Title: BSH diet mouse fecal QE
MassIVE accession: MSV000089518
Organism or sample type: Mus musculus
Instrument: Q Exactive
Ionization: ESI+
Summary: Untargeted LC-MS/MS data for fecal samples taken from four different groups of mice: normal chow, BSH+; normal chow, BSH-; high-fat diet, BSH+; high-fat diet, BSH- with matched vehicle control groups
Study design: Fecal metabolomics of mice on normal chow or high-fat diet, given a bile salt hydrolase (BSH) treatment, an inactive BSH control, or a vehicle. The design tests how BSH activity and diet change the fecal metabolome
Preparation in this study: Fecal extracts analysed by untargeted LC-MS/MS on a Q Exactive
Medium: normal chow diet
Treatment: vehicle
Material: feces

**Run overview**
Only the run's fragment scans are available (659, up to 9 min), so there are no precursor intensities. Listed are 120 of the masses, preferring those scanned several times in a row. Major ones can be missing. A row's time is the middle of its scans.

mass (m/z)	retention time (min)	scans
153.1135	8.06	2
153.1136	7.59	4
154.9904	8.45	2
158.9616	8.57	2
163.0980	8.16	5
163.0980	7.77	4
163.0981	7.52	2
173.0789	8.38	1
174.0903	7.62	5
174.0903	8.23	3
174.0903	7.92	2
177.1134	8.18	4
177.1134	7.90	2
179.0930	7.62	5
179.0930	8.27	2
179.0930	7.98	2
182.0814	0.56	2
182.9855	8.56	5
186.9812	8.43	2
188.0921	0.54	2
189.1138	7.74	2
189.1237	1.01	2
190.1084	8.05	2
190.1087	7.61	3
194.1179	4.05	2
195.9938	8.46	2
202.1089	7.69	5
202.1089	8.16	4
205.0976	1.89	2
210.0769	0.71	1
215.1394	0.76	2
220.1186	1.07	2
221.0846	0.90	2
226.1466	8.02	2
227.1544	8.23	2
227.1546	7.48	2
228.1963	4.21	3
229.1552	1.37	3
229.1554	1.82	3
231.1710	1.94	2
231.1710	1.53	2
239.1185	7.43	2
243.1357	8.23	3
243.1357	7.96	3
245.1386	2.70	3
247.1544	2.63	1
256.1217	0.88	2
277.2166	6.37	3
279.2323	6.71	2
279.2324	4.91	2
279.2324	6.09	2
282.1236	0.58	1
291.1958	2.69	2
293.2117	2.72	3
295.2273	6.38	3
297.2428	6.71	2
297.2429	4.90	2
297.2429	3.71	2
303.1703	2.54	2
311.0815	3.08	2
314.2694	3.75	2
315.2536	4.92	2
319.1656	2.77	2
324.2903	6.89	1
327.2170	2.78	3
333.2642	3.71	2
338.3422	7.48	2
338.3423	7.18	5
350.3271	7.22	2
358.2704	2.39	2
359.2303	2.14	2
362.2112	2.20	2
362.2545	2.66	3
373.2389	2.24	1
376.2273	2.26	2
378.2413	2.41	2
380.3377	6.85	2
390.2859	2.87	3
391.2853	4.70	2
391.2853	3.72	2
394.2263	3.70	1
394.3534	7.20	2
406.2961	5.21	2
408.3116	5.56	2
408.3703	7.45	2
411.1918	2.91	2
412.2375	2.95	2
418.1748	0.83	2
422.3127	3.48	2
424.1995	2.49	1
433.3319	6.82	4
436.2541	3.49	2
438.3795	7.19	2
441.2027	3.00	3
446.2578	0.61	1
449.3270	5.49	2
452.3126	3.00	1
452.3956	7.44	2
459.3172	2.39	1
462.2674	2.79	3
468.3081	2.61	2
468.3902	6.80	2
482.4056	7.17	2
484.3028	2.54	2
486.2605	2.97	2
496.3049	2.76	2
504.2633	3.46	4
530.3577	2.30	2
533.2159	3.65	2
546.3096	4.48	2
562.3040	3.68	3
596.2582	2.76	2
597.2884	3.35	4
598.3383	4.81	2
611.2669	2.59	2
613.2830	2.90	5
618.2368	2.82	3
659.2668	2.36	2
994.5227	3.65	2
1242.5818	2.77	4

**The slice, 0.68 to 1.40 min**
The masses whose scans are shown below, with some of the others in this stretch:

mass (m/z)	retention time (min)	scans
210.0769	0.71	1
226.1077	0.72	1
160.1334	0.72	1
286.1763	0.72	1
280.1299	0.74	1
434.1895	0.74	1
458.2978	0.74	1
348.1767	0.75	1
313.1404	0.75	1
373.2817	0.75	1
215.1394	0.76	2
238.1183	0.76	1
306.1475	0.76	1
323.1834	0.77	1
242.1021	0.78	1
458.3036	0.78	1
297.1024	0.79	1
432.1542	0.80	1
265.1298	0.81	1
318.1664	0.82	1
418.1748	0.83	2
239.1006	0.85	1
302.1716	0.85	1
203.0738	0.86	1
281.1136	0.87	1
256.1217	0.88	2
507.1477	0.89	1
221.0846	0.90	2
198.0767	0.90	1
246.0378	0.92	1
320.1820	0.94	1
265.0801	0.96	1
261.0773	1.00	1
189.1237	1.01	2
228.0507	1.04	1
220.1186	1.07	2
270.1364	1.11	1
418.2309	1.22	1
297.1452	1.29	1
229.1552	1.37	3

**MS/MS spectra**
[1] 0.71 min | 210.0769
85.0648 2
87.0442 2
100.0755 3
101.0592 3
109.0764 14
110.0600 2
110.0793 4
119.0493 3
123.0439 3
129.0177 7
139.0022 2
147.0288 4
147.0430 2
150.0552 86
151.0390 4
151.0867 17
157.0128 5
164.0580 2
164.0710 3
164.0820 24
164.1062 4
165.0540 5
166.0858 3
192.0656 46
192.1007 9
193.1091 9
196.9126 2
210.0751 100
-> Likely formula C10H11NO4 ([M+H]+, ion C10H12NO4+).
Fragment ions:
129.0177 C5H5O4+ loss of C5H7N
150.0552 C8H8NO2+ loss of C2H4O2
151.0390 C8H7O3+ loss of C2H5NO
165.0540 C9H9O3+ loss of CH3NO
192.0656 C10H10NO3+ loss of H2O
210.0751 C10H12NO4+ (precursor)

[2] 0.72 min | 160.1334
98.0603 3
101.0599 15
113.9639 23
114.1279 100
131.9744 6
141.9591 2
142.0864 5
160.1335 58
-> The ion is C8H18NO2+. Class: Carboxylic acids and derivatives.
Fragment ions:
101.0599 C5H9O2+ loss of C3H9N
114.1279 C7H16N+ loss of CH2O2
160.1335 C8H18NO2+ (precursor)

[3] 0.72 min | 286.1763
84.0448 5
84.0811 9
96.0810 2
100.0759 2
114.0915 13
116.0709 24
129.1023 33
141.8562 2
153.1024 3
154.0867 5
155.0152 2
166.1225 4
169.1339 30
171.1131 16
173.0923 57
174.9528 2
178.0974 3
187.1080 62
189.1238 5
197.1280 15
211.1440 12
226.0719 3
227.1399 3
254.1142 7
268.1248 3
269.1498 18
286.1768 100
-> Likely formula C13H23N3O4 ([M+H]+, ion C13H24N3O4+).
Ranked candidates for C13H23N3O4 [M+H]+:
NCCCCCC(=O)NCC(=O)N1CCCC1C(=O)O: 0.30
CC(C)CC(N)C(=O)NCC(=O)N1CCCC1C(=O)O: 0.10
other: 0.60
Fragment ions:
84.0448 C4H6NO+
84.0811 C5H10N+
100.0759 C5H10NO+ loss of C8H14N2O3
114.0915 C6H12NO+ loss of C7H12N2O3
116.0709 C5H10NO2+ loss of C8H14N2O2
129.1023 C6H13N2O+ loss of C7H11NO3
153.1024 C8H13N2O+ loss of C5H11NO3
154.0867 C8H12NO2+ loss of C5H12N2O2
166.1225 C10H16NO+ loss of C3H8N2O3
169.1339 C9H17N2O+ loss of C4H7NO3
171.1131 C8H15N2O2+ loss of C5H9NO2
173.0923 C7H13N2O3+ loss of C6H11NO
187.1080 C8H15N2O3+ loss of C5H9NO
189.1238 C8H17N2O3+ loss of C5H7NO
197.1280 C10H17N2O2+ loss of C3H7NO2
211.1440 C11H19N2O2+ loss of C2H5NO2
227.1399 C11H19N2O3+ loss of C2H5NO
269.1498 C13H21N2O4+ loss of NH3
286.1768 C13H24N3O4+ (precursor)

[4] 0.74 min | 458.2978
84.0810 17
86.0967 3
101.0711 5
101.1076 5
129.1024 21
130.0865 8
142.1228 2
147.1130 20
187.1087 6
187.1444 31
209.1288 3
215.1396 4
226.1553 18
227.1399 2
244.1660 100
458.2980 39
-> The ion is C21H40N5O6+.
Fragment ions:
84.0810 C5H10N+
101.0711 C4H9N2O+
101.1076 C5H13N2+
129.1024 C6H13N2O+
130.0865 C6H12NO2+
147.1130 C6H15N2O2+
187.1087 C8H15N2O3+
187.1444 C9H19N2O2+
226.1553 C11H20N3O2+
244.1660 C11H22N3O3+
458.2980 C21H40N5O6+ (precursor)

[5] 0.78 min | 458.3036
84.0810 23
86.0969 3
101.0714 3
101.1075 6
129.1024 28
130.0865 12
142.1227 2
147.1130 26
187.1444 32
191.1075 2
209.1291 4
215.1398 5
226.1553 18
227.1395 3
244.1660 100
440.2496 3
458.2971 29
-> By mass alone: 147.1130 C6H15N2O2+, 130.0865 C6H12NO2+, 129.1024 C6H13N2O+, 101.1075 C5H13N2+, 84.0810 C5H10N+. Commonly read as 84.0810 (lysine or pipecolate immonium), though other structures fit. No confident formula. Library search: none.

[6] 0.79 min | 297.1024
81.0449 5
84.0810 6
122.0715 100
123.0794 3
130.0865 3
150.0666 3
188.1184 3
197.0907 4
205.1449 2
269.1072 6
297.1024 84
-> Best ion formula, uncertain: C12H17N4O3S+.
Fragment ions:
81.0449 C4H5N2+
84.0810 C5H10N+
122.0715 C6H8N3+ loss of C6H9NO3S
269.1072 C11H17N4O2S+ loss of CO
297.1024 C12H17N4O3S+ (precursor)

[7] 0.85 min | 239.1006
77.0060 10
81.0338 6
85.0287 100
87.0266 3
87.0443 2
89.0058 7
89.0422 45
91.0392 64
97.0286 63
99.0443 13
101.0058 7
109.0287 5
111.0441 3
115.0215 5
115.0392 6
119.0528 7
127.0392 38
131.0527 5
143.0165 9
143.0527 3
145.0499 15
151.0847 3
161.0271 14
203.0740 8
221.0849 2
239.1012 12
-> By mass alone: 145.0499 C6H9O4+, 127.0392 C6H7O3+, 115.0392 C5H7O3+, 99.0443 C5H7O2+, 97.0286 C5H5O2+, 91.0392 C3H7O3+, 85.0287 C4H5O2+, 81.0338 C5H5O+. No confident formula. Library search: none.

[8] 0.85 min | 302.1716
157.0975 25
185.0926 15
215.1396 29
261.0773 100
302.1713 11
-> The ion is C13H24N3O5+. This scan alone may not settle the call. Much of the strong signal is not assigned to this ion.

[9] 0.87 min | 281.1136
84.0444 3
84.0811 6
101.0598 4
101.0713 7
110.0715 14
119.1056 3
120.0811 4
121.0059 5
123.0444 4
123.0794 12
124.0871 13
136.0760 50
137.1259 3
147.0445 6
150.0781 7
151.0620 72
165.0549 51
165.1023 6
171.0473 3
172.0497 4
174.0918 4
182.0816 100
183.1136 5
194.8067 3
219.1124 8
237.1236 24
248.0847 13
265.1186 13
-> Likely formula C13H16N2O5 ([M+H]+, ion C13H17N2O5+). Class: Carboxylic acids and derivatives.
Ranked candidates for C13H16N2O5 [M+H]+:
CC(=O)NCC(=O)NC(Cc1ccc(O)cc1)C(=O)O: 0.40
other: 0.60
Fragment ions:
84.0811 C5H10N+ loss of C8H7NO5
101.0598 C5H9O2+ loss of C8H8N2O3
101.0713 C4H9N2O+ loss of C9H8O4
123.0444 C7H7O2+ loss of C6H10N2O3
136.0760 C8H10NO+ loss of C5H7NO4
147.0445 C9H7O2+ loss of C4H10N2O3
165.0549 C9H9O3+ loss of C4H8N2O2
165.1023 C9H13N2O+ loss of C4H4O4
182.0816 C9H12NO3+ loss of C4H5NO2
183.1136 C9H15N2O2+ loss of C4H2O3
219.1124 C12H15N2O2+ loss of CH2O3
237.1236 C12H17N2O3+ loss of CO2

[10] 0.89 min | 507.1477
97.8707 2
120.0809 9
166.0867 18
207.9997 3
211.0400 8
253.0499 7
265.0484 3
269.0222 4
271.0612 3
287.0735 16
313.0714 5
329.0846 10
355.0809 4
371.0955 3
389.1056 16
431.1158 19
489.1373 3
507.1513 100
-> Losses from the precursor: H2O to 489.1373. By mass alone: 166.0867 C9H12NO2+, 120.0809 C8H10N+. Commonly read as 120.0809 (phenylalanine immonium), though other structures fit. No confident formula. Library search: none.

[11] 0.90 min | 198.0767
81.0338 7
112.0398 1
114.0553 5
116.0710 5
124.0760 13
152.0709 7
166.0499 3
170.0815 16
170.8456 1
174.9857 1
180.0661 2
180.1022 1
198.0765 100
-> [M+H-H2O]+ of C9H13NO5, probably Succinyl-L-proline, O=C(O)CCC(=O)N1CCCC1C(=O)O.
Ranked candidates for C9H13NO5 [M+H-H2O]+:
Succinyl-L-proline, O=C(O)CCC(=O)N1CCCC1C(=O)O: 0.79
other: 0.21
Fragment ions:
81.0338 C5H5O+ loss of C4H7NO3
112.0398 C5H6NO2+ loss of C4H6O2
114.0553 C5H8NO2+ loss of C4H4O2
116.0710 C5H10NO2+ loss of C4H2O2
124.0760 C7H10NO+ loss of C2H2O3
152.0709 C8H10NO2+ loss of CH2O2
166.0499 C8H8NO3+ loss of CH4O
170.0815 C8H12NO3+ loss of CO
180.0661 C9H10NO3+ loss of H2O
198.0765 C9H12NO4+ (precursor)

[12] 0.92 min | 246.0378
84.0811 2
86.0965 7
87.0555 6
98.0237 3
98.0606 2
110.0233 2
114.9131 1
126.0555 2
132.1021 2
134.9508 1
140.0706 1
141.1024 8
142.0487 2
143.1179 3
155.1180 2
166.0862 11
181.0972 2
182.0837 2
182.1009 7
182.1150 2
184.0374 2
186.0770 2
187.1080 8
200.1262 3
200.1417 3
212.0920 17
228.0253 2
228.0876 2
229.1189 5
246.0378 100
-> By mass alone: 126.0555 C6H8NO2+, 98.0237 C4H4NO2+, 87.0555 C3H7N2O+. No confident formula. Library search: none.

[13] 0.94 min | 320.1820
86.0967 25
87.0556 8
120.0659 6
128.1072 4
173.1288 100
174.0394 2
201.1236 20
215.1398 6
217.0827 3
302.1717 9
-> Likely formula C13H25N3O6 ([M+H]+, ion C13H26N3O6+). Class: Polypeptides.
Fragment ions:
86.0967 C5H12N+
87.0556 C3H7N2O+
120.0659 C4H10NO3+
173.1288 C8H17N2O2+ loss of C5H9NO4
201.1236 C9H17N2O3+ loss of C4H9NO3
215.1398 C10H19N2O3+ loss of C3H7NO3
302.1717 C13H24N3O5+ loss of H2O

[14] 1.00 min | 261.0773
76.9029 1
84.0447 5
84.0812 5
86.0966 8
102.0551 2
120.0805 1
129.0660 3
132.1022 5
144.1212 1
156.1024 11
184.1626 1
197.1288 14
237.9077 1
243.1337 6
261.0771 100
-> By mass alone: 156.1024 C8H14NO2+, 120.0805 C8H10N+, 84.0812 C5H10N+. Commonly read as 84.0812 (lysine or pipecolate immonium), though other structures fit. No confident formula. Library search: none.

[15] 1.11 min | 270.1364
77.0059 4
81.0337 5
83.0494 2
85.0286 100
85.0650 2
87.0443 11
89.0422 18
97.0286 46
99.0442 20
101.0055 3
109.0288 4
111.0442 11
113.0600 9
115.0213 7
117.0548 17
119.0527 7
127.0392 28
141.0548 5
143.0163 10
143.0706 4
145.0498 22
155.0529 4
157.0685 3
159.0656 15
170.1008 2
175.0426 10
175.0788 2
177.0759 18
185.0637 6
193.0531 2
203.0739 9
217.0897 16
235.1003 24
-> Losses from the precursor: H2O + NH3 to 235.1003. No confident formula. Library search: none.

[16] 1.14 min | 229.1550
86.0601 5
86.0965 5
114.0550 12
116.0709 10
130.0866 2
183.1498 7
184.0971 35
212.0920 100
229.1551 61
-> Likely formula C11H20N2O3 ([M+H]+, ion C11H21N2O3+).

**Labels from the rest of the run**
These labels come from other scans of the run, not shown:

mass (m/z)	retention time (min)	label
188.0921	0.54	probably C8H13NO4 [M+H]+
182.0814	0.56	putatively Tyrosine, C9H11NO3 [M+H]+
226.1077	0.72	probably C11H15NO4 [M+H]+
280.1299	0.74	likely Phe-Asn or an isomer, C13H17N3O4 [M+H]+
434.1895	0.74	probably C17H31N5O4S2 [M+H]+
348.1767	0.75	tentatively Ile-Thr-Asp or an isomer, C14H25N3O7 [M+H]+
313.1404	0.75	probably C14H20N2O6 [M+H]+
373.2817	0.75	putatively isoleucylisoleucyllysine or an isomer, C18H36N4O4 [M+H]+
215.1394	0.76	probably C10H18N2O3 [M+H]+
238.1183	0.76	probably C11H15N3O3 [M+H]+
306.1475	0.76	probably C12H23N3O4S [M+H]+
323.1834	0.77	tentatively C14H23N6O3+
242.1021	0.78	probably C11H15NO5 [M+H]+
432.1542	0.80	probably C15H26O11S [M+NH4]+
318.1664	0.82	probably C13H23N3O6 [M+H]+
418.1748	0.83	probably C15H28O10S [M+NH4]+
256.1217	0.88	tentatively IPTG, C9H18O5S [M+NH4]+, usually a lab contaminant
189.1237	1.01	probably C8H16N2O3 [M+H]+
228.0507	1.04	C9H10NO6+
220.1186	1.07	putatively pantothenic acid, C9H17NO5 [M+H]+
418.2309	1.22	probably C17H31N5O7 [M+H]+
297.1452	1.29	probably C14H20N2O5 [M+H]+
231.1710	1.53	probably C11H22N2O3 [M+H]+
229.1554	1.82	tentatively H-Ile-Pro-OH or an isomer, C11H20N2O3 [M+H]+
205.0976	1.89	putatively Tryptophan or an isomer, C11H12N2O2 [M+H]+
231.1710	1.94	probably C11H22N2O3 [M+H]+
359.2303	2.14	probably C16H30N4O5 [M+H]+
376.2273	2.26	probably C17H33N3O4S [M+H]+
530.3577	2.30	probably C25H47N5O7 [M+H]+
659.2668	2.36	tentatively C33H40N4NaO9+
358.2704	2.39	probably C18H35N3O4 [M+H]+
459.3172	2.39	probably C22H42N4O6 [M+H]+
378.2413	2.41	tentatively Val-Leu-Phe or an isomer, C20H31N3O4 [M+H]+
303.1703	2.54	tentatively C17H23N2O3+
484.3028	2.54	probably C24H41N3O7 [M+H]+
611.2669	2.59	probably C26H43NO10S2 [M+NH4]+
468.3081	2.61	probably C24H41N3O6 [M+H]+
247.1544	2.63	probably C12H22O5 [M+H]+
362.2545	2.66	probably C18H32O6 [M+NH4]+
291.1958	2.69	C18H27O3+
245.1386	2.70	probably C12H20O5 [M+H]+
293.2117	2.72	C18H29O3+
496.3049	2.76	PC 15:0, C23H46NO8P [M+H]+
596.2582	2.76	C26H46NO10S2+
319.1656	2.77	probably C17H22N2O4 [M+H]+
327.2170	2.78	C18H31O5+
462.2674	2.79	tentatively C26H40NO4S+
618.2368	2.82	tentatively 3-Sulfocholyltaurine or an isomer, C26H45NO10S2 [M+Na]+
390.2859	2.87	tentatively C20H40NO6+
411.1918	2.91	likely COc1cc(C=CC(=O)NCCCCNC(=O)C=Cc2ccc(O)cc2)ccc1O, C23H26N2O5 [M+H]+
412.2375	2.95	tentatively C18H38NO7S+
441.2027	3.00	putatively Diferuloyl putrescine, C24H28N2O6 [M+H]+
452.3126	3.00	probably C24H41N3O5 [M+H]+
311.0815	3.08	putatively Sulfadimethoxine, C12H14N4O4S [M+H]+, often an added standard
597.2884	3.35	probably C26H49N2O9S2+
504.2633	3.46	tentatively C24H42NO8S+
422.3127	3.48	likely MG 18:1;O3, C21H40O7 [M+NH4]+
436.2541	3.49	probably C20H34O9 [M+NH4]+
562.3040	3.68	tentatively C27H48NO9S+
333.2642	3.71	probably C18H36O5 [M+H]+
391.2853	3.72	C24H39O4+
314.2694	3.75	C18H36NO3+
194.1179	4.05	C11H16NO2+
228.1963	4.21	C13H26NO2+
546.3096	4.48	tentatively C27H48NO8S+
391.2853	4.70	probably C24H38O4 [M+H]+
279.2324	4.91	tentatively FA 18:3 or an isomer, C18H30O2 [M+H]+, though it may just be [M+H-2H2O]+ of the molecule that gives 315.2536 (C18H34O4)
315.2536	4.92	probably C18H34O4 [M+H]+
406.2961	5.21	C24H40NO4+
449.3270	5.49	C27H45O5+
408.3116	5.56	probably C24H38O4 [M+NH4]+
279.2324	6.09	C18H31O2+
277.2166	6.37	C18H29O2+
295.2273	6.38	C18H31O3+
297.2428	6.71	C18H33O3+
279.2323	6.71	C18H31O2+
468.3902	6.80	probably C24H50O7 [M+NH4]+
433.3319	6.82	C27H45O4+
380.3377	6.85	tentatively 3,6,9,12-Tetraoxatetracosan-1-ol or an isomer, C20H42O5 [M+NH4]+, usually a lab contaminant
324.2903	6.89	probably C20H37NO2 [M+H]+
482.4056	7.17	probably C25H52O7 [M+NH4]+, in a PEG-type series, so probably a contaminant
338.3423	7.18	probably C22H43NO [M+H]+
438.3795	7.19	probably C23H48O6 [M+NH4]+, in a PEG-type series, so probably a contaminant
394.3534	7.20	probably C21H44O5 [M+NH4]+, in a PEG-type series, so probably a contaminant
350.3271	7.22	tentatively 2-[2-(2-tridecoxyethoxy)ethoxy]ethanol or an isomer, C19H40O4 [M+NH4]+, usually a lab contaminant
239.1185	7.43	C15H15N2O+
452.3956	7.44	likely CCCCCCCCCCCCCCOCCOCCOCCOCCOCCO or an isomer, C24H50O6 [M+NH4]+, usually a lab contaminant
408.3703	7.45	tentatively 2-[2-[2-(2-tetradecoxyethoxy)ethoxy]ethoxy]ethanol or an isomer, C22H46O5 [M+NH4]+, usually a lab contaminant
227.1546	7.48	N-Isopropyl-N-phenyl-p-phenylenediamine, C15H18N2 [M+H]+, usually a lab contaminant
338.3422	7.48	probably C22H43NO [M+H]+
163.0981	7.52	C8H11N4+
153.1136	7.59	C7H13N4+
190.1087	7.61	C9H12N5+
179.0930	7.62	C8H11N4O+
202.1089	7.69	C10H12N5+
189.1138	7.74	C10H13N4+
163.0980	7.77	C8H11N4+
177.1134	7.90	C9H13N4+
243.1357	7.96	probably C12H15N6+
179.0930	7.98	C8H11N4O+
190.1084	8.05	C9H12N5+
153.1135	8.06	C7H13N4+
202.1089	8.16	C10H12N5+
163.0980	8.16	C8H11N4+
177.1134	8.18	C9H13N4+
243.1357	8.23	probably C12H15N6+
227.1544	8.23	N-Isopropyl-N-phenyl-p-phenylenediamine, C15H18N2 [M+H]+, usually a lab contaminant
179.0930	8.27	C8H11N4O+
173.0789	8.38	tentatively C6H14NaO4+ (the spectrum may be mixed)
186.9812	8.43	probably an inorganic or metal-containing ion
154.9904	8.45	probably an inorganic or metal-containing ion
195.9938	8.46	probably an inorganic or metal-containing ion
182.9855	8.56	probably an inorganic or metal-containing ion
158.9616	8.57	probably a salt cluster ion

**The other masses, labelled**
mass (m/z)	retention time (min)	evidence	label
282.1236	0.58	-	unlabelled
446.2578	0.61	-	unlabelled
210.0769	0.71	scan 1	probably C10H11NO4 [M+H]+
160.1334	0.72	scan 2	C8H18NO2+
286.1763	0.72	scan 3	probably C13H23N3O4 [M+H]+
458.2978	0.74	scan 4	C21H40N5O6+
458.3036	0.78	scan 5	unlabelled
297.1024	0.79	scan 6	tentatively C12H17N4O3S+
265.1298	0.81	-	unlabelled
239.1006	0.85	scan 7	unlabelled
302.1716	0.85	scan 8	probably C13H24N3O5+ (the spectrum may be mixed)
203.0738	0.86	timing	probably [M+H-2H2O]+ of the molecule that gives 256.1217 (tentatively IPTG), usually a lab contaminant
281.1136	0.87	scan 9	probably C13H16N2O5 [M+H]+
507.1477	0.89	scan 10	unlabelled
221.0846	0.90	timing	probably [M+H-H2O]+ of the molecule that gives 256.1217 (tentatively IPTG), usually a lab contaminant
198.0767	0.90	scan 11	likely Succinyl-L-proline, C9H13NO5 [M+H-H2O]+
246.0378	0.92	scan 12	unlabelled
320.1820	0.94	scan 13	probably C13H25N3O6 [M+H]+
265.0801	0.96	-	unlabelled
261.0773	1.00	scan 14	unlabelled
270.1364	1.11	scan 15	unlabelled
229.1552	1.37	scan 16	probably C11H20N2O3 [M+H]+
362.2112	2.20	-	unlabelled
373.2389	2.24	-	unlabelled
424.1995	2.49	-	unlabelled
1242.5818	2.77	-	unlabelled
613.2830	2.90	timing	probably [M+NH4]+ of the molecule that gives 618.2368 (tentatively 3-Sulfocholyltaurine or an isomer)
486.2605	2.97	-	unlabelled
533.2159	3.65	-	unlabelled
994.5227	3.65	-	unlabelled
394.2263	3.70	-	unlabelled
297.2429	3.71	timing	probably [M+H-2H2O]+ of the molecule that gives 333.2642 (C18H36O5)
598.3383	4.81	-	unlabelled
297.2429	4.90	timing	probably [M+H-H2O]+ of the molecule that gives 315.2536 (C18H34O4)
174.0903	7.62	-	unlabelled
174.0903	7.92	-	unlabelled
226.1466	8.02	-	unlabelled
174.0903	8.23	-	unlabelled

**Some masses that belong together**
- At 0.88 min, 3 masses probably come from one molecule, tentatively IPTG (C9H18O5S), usually a lab contaminant: 256.1217 [M+NH4]+, 221.0846 [M+H-H2O]+ and 203.0738 [M+H-2H2O]+.
- At 2.82 min, 2 masses probably come from one molecule, tentatively 3-Sulfocholyltaurine or an isomer (C26H45NO10S2): 618.2368 [M+Na]+ and 613.2830 [M+NH4]+.
- At 3.71 min, 2 masses probably come from one molecule, C18H36O5: 333.2642 [M+H]+ and 297.2429 [M+H-2H2O]+.
- At 4.92 min, 2 masses probably come from one molecule, C18H34O4: 315.2536 [M+H]+ and 297.2429 [M+H-H2O]+.